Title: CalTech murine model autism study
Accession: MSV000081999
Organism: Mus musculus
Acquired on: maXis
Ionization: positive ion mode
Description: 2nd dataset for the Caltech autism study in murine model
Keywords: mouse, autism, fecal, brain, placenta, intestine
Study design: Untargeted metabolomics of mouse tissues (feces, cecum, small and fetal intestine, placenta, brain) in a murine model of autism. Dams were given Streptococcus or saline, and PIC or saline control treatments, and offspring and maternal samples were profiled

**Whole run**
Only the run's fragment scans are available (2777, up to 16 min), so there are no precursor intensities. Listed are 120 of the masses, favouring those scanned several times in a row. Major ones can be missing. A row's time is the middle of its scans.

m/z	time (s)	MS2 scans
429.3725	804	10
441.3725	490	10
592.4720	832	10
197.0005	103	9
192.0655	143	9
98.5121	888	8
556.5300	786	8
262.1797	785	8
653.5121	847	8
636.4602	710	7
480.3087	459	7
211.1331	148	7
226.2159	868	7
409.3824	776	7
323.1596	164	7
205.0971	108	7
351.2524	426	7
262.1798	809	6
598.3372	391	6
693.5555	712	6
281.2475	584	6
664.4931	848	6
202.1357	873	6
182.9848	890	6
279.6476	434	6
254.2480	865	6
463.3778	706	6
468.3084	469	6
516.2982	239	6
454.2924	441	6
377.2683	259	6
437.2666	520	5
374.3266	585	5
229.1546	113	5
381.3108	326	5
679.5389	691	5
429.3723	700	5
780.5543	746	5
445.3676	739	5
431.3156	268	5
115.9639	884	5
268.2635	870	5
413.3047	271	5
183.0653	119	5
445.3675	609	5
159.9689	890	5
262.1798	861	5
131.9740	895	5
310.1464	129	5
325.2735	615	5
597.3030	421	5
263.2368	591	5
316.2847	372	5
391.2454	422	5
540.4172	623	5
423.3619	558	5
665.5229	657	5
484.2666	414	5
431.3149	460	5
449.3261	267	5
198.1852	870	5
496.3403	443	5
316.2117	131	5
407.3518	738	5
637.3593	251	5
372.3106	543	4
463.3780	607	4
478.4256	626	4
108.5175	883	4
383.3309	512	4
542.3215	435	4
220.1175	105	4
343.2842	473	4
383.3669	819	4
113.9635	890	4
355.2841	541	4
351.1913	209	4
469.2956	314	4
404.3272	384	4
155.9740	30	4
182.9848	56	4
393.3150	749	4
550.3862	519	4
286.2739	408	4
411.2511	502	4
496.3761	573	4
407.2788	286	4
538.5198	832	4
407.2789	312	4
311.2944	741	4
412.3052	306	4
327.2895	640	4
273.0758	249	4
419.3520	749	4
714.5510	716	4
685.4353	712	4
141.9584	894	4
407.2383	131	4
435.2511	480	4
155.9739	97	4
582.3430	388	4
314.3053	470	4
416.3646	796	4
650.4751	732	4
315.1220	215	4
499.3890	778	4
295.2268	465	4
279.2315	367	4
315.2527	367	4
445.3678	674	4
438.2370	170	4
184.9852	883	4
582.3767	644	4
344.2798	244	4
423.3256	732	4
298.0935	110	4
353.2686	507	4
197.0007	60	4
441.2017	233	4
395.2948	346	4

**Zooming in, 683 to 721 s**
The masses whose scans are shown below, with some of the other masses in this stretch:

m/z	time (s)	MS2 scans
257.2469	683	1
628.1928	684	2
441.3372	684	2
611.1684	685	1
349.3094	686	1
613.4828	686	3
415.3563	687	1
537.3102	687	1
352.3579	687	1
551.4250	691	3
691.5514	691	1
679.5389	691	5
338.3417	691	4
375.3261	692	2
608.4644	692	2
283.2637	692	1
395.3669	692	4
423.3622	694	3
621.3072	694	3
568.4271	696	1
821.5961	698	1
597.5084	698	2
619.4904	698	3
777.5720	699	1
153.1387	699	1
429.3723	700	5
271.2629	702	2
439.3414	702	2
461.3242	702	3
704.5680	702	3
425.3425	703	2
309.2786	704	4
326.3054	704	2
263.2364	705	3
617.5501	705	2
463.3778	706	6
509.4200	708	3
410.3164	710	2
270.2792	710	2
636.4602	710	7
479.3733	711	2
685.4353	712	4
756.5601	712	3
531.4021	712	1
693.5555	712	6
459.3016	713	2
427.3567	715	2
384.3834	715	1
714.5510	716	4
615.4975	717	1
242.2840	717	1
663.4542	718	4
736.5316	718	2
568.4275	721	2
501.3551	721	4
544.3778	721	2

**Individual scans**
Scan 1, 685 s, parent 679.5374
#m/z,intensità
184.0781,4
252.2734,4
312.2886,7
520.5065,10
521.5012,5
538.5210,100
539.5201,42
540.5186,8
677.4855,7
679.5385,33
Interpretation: Tentatively the lipid PE-Cer 34:0;O3 (C36H75N2O7P, [M+H]+). (p = 0.60).
Annotated peaks:
- 312.2886 C19H38NO2+
- 538.5210 C34H68NO3+ (C2H8NO4P lost)
- 679.5385 C36H76N2O7P+ precursor

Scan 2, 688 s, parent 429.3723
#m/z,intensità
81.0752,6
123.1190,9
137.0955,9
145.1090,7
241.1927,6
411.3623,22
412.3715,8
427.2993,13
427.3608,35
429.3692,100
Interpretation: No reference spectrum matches. No formula scored well. Neutral losses: H2O to 411.3623.

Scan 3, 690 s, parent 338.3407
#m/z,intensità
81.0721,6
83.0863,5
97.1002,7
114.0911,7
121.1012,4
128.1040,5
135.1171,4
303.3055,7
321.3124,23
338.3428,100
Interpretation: Ion formula probably C22H44NO+.

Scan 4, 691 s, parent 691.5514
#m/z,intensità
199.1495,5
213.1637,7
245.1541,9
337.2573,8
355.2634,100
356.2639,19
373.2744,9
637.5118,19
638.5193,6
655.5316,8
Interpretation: Ion C42H75O7+, likely [M+H]+ of C42H74O7; structure open. (p = 0.87).
Annotated peaks:
- 213.1637 C16H21+
- 245.1541 C16H21O2+
- 337.2573 C17H37O6+
- 355.2634 C24H35O2+
- 373.2744 C24H37O3+
- 655.5316 C42H71O5+ (2 H2O lost)
Chance of each structure for C42H74O7 [M+H]+:
- CCCCCCC(O)CCCCCCCCCCC(=O)OC1CCC2(C)C(C1)CC(O)C1C2CC(O)C2(C)C(C(C)CCC(=O)O)CCC12 (in silico) (13%)
- CC(CCC(=O)OCCCCCCCCCCCCCCCCCC(=O)O)C1CCC2C3C(O)CC4CC(O)CCC4(C)C3CC(O)C12C (in silico) (6%)
- other (81%)

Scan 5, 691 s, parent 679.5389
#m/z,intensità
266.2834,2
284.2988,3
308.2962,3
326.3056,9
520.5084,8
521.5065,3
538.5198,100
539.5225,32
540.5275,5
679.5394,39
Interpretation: Tentatively the lipid PE-Cer 34:0;O3 (C36H75N2O7P, [M+H]+). (p = 0.63).
Annotated peaks:
- 326.3056 C20H40NO2+
- 520.5084 C34H66NO2+
- 538.5198 C34H68NO3+ (C2H8NO4P lost)
- 679.5394 C36H76N2O7P+ precursor

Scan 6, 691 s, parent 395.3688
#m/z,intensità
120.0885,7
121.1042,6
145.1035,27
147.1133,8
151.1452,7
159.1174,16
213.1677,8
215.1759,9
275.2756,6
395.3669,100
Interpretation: Ion formula probably C29H47+. A better scan would help confirm this.

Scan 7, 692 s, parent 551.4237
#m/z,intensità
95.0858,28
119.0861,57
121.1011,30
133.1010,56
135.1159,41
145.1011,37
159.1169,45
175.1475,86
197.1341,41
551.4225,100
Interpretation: Ion formula probably C40H55O+. (p = 0.72). Likely class: Prenol lipids.
Annotated peaks:
- 95.0858 C7H11+
- 119.0861 C9H11+
- 121.1011 C9H13+
- 133.1010 C10H13+
- 135.1159 C10H15+
- 145.1011 C11H13+
- 159.1169 C12H15+
- 175.1475 C13H19+
- 551.4225 C40H55O+ precursor

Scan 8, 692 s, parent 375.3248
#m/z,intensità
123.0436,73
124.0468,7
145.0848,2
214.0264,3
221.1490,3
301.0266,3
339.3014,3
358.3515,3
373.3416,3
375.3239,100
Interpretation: Ion C25H43O2+, likely [M+H]+ of C25H42O2; structure open. A better scan would help confirm this. (p = 0.77).
Annotated peaks:
- 123.0436 C7H7O2+
- 375.3239 C25H43O2+ precursor
Chance of each structure for C25H42O2 [M+H]+:
- 2-nonadecylcyclohexa-2,5-diene-1,4-dione, CCCCCCCCCCCCCCCCCCCC1=CC(=O)C=CC1=O (21%)
- 2-nonadec-1-enylbenzene-1,3-diol, CCCCCCCCCCCCCCCCCC=Cc1c(O)cccc1O (14%)
- 2-(4,8,12-trimethyltridecyl)-3,4-dihydro-2H-chromen-6-ol, CC(C)CCCC(C)CCCC(C)CCCC1CCc2cc(O)ccc2O1 (3%)
- other (62%)

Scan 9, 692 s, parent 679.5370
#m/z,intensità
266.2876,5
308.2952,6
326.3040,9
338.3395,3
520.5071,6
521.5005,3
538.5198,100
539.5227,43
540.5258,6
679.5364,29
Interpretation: Tentatively the lipid PE-Cer 34:0;O3 (C36H75N2O7P, [M+H]+). (p = 0.62).
Annotated peaks:
- 308.2952 C20H38NO+
- 326.3040 C20H40NO2+
- 520.5071 C34H66NO2+
- 538.5198 C34H68NO3+ (C2H8NO4P lost)
- 679.5364 C36H76N2O7P+ precursor

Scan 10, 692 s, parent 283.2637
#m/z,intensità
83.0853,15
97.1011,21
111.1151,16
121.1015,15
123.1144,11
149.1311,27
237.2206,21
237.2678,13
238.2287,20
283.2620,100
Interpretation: Ion formula probably C18H35O2+. A better scan would help confirm this.

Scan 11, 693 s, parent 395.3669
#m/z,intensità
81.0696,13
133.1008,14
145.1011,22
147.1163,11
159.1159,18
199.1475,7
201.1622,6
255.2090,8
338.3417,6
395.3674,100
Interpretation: Ion formula probably C29H47+. (p = 0.88). Likely class: Steroids and steroid derivatives.
Annotated peaks:
- 81.0696 C6H9+
- 133.1008 C10H13+
- 145.1011 C11H13+
- 147.1163 C11H15+
- 159.1159 C12H15+
- 199.1475 C15H19+ (C14H28 lost)
- 395.3674 C29H47+ precursor
Chance of each structure:
- Ikshusterol, CCC(CCC(C)C1CCC2C3C(O)C=C4CC(O)CCC4(C)C3CCC12C)C(C)C as [M+H-2H2O]+ (19%)
- Stigmast-4-ene-3,6-diol, CCC(CCC(C)C1CCC2C3CC(O)C4=CC(O)CCC4(C)C3CCC12C)C(C)C as [M+H-2H2O]+ (4%)
- CCC(CCC(C)C1CCC2C3C=CC4=CC=CCC4(C)C3CCC12C)C(C)C as [M+H]+ (4%)
- other (73%)

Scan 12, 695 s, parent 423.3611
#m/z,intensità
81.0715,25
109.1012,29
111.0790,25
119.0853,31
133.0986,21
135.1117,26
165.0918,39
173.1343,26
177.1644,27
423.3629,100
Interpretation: The ion is C30H47O+. A better scan would help confirm this. Some main peaks are unassigned, so the spectrum may be mixed.

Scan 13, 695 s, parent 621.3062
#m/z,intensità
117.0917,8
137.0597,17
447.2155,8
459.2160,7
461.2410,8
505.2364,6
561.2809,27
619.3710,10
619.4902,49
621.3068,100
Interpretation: Ion formula probably C37H41N4O5+. A better scan would help confirm this.

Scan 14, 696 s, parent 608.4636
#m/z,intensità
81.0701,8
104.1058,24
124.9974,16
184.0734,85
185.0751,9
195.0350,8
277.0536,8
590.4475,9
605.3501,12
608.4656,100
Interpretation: LPC 24:0, C32H66NO7P, [M+H]+; lysophosphatidylcholine by its class-specific fragments.
Annotated peaks:
- 81.0701 C6H9+
- 184.0734 C5H15NO4P+
- 608.4656 C32H67NO7P+ precursor

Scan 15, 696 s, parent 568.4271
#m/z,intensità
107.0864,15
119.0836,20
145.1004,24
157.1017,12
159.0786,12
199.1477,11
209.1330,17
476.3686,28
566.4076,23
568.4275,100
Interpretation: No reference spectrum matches. No formula scored well. Small ions: 157.1017 C12H13+.

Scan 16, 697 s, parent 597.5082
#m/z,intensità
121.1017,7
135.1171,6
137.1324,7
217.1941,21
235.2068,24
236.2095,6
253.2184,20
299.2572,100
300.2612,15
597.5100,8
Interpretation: Ion formula probably C36H69O6+. (p = 0.81).
Annotated peaks:
- 121.1017 C9H13+
- 135.1171 C10H15+
- 137.1324 C10H17+
- 217.1941 C16H25+
- 299.2572 C18H35O3+
- 597.5100 C36H69O6+ precursor

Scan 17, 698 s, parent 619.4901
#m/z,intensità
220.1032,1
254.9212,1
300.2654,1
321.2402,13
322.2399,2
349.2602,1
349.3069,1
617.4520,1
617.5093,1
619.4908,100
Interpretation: Ion formula probably C36H68NaO6+. A better scan would help confirm this. (p = 0.80).
Annotated peaks:
- 321.2402 C18H34NaO3+
- 349.3069 C21H42NaO2+
- 619.4908 C36H68NaO6+ precursor

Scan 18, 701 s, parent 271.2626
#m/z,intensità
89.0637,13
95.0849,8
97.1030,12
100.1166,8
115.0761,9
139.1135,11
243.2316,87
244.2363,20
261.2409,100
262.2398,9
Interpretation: Ion C17H35O2+, likely [M+H]+ of C17H34O2; structure open.

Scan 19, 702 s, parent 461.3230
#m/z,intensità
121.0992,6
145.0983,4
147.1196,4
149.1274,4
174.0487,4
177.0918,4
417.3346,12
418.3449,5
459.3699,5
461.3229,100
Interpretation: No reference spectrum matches. No formula scored well. Neutral losses: CO2 to 417.3346.

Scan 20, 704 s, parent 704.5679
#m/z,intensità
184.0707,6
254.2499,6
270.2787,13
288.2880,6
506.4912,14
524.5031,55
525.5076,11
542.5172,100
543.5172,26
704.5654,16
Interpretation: Ion formula probably C39H78NO9+. A better scan would help confirm this.

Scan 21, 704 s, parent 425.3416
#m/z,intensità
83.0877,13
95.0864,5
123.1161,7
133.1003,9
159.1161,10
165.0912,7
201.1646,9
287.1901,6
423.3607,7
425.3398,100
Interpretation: Ion formula probably C29H45O2+.

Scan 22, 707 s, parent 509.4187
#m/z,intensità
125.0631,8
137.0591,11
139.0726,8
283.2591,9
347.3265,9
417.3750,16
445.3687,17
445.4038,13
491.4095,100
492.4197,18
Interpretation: Ion formula probably C31H57O5+. A better scan would help confirm this. (p = 0.80).
Annotated peaks:
- 137.0591 C8H9O2+
- 445.3687 C29H49O3+
- 445.4038 C30H53O2+ (CH2O2 + H2O lost)
- 491.4095 C31H55O4+ (H2O lost)

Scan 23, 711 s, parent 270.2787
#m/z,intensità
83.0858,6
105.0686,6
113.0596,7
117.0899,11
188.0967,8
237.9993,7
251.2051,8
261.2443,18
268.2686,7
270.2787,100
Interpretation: The ion is C17H36NO+. A better scan would help confirm this.

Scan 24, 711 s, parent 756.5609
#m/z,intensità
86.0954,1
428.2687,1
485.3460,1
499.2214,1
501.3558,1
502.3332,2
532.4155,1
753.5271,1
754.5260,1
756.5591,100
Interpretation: Ion formula probably C40H79NNaO10+. Another ion of the same compound would help confirm this.

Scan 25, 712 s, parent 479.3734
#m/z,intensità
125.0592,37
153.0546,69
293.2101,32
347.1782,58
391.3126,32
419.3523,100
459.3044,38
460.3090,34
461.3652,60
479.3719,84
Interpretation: Ion formula probably C29H51O5+.

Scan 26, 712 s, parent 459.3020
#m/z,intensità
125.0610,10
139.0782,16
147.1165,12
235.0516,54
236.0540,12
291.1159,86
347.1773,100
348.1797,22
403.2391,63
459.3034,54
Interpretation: Ion C28H44O3P+, likely [M+H]+ of C28H43O3P; structure open. (p = 0.89). Likely class: Benzene and substituted derivatives. A better scan would help confirm this.
Annotated peaks:
- 147.1165 C11H15+
- 235.0516 C12H12O3P+
- 347.1773 C20H28O3P+ (C8H16 lost)
- 403.2391 C24H36O3P+ (C4H8 lost)
- 459.3034 C28H44O3P+ precursor
Chance of each structure for C28H43O3P [M+H]+:
- bis(2,4-ditert-butylphenyl) hydrogen phosphite, CC(C)(C)c1ccc(OP(O)Oc2ccc(C(C)(C)C)cc2C(C)(C)C)c(C(C)(C)C)c1 (48%)
- bis(2,6-ditert-butylphenyl) hydrogen phosphite, CC(C)(C)c1cccc(C(C)(C)C)c1OP(O)Oc1c(C(C)(C)C)cccc1C(C)(C)C (3%)
- other (49%)

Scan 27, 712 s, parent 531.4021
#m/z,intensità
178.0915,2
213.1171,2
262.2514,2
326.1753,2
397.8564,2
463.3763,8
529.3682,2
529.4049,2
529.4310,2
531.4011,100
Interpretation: Ion formula probably C31H56NaO5+. Another ion of the same compound would help confirm this.

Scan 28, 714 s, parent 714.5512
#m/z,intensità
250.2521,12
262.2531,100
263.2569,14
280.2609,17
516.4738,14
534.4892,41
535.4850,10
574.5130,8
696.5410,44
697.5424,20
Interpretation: Tentatively the lipid HexCer 34:2;O3 (C40H75NO9, [M+H]+). (p = 0.50).
Annotated peaks:
- 250.2521 C17H32N+
- 262.2531 C18H32N+
- 534.4892 C34H64NO3+ (C6H12O6 lost)
- 696.5410 C40H74NO8+ (H2O lost)

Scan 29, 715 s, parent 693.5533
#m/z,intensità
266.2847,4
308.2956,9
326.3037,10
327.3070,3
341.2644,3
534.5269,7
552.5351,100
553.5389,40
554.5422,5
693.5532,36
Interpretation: [M+H]+ of PE-Cer 35:0;O3, C37H77N2O7P. (p = 0.92).
Annotated peaks:
- 308.2956 C20H38NO+
- 552.5351 C35H70NO3+ (C2H8NO4P lost)
- 693.5532 C37H78N2O7P+ precursor

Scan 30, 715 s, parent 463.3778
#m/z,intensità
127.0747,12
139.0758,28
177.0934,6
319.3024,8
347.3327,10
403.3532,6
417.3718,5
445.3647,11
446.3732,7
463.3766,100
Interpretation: Ion C29H51O4+, likely [M+H]+ of C29H50O4; structure open.

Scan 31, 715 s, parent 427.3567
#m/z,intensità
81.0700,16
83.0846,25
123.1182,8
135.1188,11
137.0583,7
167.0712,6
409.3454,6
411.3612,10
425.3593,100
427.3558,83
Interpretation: Ion formula probably C29H47O2+.

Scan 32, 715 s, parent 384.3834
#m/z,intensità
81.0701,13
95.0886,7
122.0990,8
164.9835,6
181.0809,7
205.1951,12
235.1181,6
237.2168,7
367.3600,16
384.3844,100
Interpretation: Ion formula probably C24H50NO2+.

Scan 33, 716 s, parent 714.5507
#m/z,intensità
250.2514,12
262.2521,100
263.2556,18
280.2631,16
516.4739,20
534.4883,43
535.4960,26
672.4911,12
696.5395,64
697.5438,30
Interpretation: Tentatively the lipid HexCer 34:2;O3 (C40H75NO9, [M+H]+). (p = 0.59).
Annotated peaks:
- 262.2521 C18H32N+
- 280.2631 C18H34NO+
- 534.4883 C34H64NO3+ (C6H12O6 lost)
- 696.5395 C40H74NO8+ (H2O lost)

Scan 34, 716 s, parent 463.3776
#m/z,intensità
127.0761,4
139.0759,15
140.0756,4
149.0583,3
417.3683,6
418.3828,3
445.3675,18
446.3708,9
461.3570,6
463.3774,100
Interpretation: The ion is C29H51O4+.

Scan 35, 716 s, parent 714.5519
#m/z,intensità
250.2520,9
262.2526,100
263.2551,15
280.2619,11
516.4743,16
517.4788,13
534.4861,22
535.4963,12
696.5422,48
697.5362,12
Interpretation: Tentatively the lipid HexCer 34:2;O3 (C40H75NO9, [M+H]+). (p = 0.59).
Annotated peaks:
- 250.2520 C17H32N+
- 262.2526 C18H32N+
- 534.4861 C34H64NO3+ (C6H12O6 lost)
- 696.5422 C40H74NO8+ (H2O lost)

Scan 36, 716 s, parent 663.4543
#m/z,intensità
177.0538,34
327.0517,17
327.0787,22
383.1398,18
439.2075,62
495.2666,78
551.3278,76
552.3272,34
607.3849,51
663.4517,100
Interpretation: Tentatively Tris(2,4-di-tert-butylphenyl)phosphate, CC(C)(C)c1ccc(OP(=O)(Oc2ccc(C(C)(C)C)cc2C(C)(C)C)Oc2ccc(C(C)(C)C)cc2C(C)(C)C)c(C(C)(C)C)c1 or a related isomer (C42H63O4P, [M+H]+).

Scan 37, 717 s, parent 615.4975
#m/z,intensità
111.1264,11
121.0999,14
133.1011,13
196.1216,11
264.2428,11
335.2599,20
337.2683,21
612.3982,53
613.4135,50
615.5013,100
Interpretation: Ion formula probably C39H67O5+.

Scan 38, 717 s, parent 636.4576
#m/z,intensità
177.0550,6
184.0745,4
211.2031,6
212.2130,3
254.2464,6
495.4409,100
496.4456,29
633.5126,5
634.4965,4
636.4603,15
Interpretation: phosphatidylethanolamine; PE 28:0; C33H66NO8P; [M+H]+. Only the total of carbons and double bonds is known.
Annotated peaks:
- 177.0550 C10H9O3+
- 495.4409 C31H59O4+ (C2H8NO4P lost)
- 636.4603 C33H67NO8P+ precursor

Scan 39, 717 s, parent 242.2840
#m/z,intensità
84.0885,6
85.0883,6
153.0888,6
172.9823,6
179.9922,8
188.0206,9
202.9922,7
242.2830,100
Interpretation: Ion formula probably C16H36N+.

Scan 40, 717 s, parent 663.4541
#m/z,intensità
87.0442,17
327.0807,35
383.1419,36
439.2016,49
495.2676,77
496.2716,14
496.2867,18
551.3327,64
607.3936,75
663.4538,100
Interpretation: Likely Tris(2,4-di-tert-butylphenyl)phosphate, CC(C)(C)c1ccc(OP(=O)(Oc2ccc(C(C)(C)C)cc2C(C)(C)C)Oc2ccc(C(C)(C)C)cc2C(C)(C)C)c(C(C)(C)C)c1 or a close isomer (C42H63O4P, [M+H]+).

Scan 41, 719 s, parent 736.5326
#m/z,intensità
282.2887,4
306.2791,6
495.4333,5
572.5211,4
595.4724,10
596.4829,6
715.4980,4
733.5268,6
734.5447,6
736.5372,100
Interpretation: Elutes with scan 28, and together they fit one molecule, C40H75NO9, as [M+H]+ there and [M+Na]+ here. That would make the ion C40H75NNaO9+.

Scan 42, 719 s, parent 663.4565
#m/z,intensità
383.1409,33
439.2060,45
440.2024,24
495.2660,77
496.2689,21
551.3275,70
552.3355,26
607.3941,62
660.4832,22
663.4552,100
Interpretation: Likely Tris(2,4-di-tert-butylphenyl)phosphate, CC(C)(C)c1ccc(OP(=O)(Oc2ccc(C(C)(C)C)cc2C(C)(C)C)Oc2ccc(C(C)(C)C)cc2C(C)(C)C)c(C(C)(C)C)c1 or a close isomer (C42H63O4P, [M+H]+). (p = 0.71). Likely class: Organic phosphoric acids and derivatives.
Annotated peaks:
- 383.1409 C22H24O4P+
- 495.2660 C30H40O4P+ (C12H24 lost)
- 551.3275 C34H48O4P+ (C8H16 lost)
- 552.3355 C34H49O4P+•
- 663.4552 C42H64O4P+ precursor
Chance of each structure for C42H63O4P [M+H]+:
- Tris(2,4-di-tert-butylphenyl)phosphate, CC(C)(C)c1ccc(OP(=O)(Oc2ccc(C(C)(C)C)cc2C(C)(C)C)Oc2ccc(C(C)(C)C)cc2C(C)(C)C)c(C(C)(C)C)c1 (40%)
- other (60%)

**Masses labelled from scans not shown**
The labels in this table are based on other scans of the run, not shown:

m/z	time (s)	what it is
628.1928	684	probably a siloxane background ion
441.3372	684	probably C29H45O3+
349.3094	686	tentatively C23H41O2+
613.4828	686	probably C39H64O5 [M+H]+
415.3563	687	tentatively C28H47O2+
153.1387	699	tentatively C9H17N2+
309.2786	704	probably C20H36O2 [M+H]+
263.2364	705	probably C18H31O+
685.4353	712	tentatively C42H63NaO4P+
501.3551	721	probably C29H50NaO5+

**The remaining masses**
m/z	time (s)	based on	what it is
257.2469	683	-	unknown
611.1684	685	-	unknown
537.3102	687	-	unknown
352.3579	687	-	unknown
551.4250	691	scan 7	tentatively C40H55O+
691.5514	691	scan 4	probably C42H74O7 [M+H]+
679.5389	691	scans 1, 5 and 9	tentatively PE-Cer 34:0;O3, C36H75N2O7P [M+H]+
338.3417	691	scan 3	tentatively C22H44NO+
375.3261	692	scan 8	probably C25H42O2 [M+H]+
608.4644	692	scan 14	LPC 24:0, C32H66NO7P [M+H]+
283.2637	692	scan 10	tentatively C18H35O2+
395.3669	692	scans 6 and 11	tentatively C29H47+
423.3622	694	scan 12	probably C30H47O+ (the spectrum may be mixed)
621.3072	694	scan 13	tentatively C37H41N4O5+
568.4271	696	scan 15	unknown
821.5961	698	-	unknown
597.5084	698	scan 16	tentatively C36H69O6+
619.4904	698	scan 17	tentatively C36H68NaO6+
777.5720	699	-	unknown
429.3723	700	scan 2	unknown
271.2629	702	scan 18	probably C17H34O2 [M+H]+
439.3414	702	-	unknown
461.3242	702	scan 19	unknown
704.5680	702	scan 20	tentatively C39H78NO9+
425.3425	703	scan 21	tentatively C29H45O2+
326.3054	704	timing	probably [M+NH4]+ of the molecule that gives 309.2786 (C20H36O2)
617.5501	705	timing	probably [2M+H]+ of the molecule that gives 309.2786 (C20H36O2)
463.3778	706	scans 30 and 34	probably C29H50O4 [M+H]+
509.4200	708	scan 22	tentatively C31H57O5+
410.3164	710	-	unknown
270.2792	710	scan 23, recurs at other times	probably C17H36NO+ (perhaps background, or a peak's tail)
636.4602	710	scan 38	PE 28:0, C33H66NO8P [M+H]+
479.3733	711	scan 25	tentatively C29H51O5+
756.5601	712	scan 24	tentatively C40H79NNaO10+
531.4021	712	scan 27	tentatively C31H56NaO5+
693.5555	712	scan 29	PE-Cer 35:0;O3, C37H77N2O7P [M+H]+
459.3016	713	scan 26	probably C28H43O3P [M+H]+
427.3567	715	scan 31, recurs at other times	tentatively C29H47O2+ (perhaps background, or a peak's tail)
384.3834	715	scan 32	tentatively C24H50NO2+
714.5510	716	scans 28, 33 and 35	tentatively HexCer 34:2;O3, C40H75NO9 [M+H]+
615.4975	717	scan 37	tentatively C39H67O5+
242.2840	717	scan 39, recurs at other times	tentatively C16H36N+ (perhaps background, or a peak's tail)
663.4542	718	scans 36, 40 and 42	likely Tris(2,4-di-tert-butylphenyl)phosphate or an isomer, C42H63O4P [M+H]+, usually a lab contaminant
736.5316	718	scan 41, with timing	probably [M+Na]+ of the molecule that gives 714.5510 (tentatively HexCer 34:2;O3)
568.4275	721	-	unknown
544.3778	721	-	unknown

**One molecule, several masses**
- At 704 s, 3 masses probably come from one molecule, C20H36O2: 309.2786 [M+H]+, 326.3054 [M+NH4]+ and 617.5501 [2M+H]+.
- At 716 s, 2 masses probably come from one molecule, tentatively HexCer 34:2;O3 (C40H75NO9): 714.5510 [M+H]+ and 736.5316 [M+Na]+.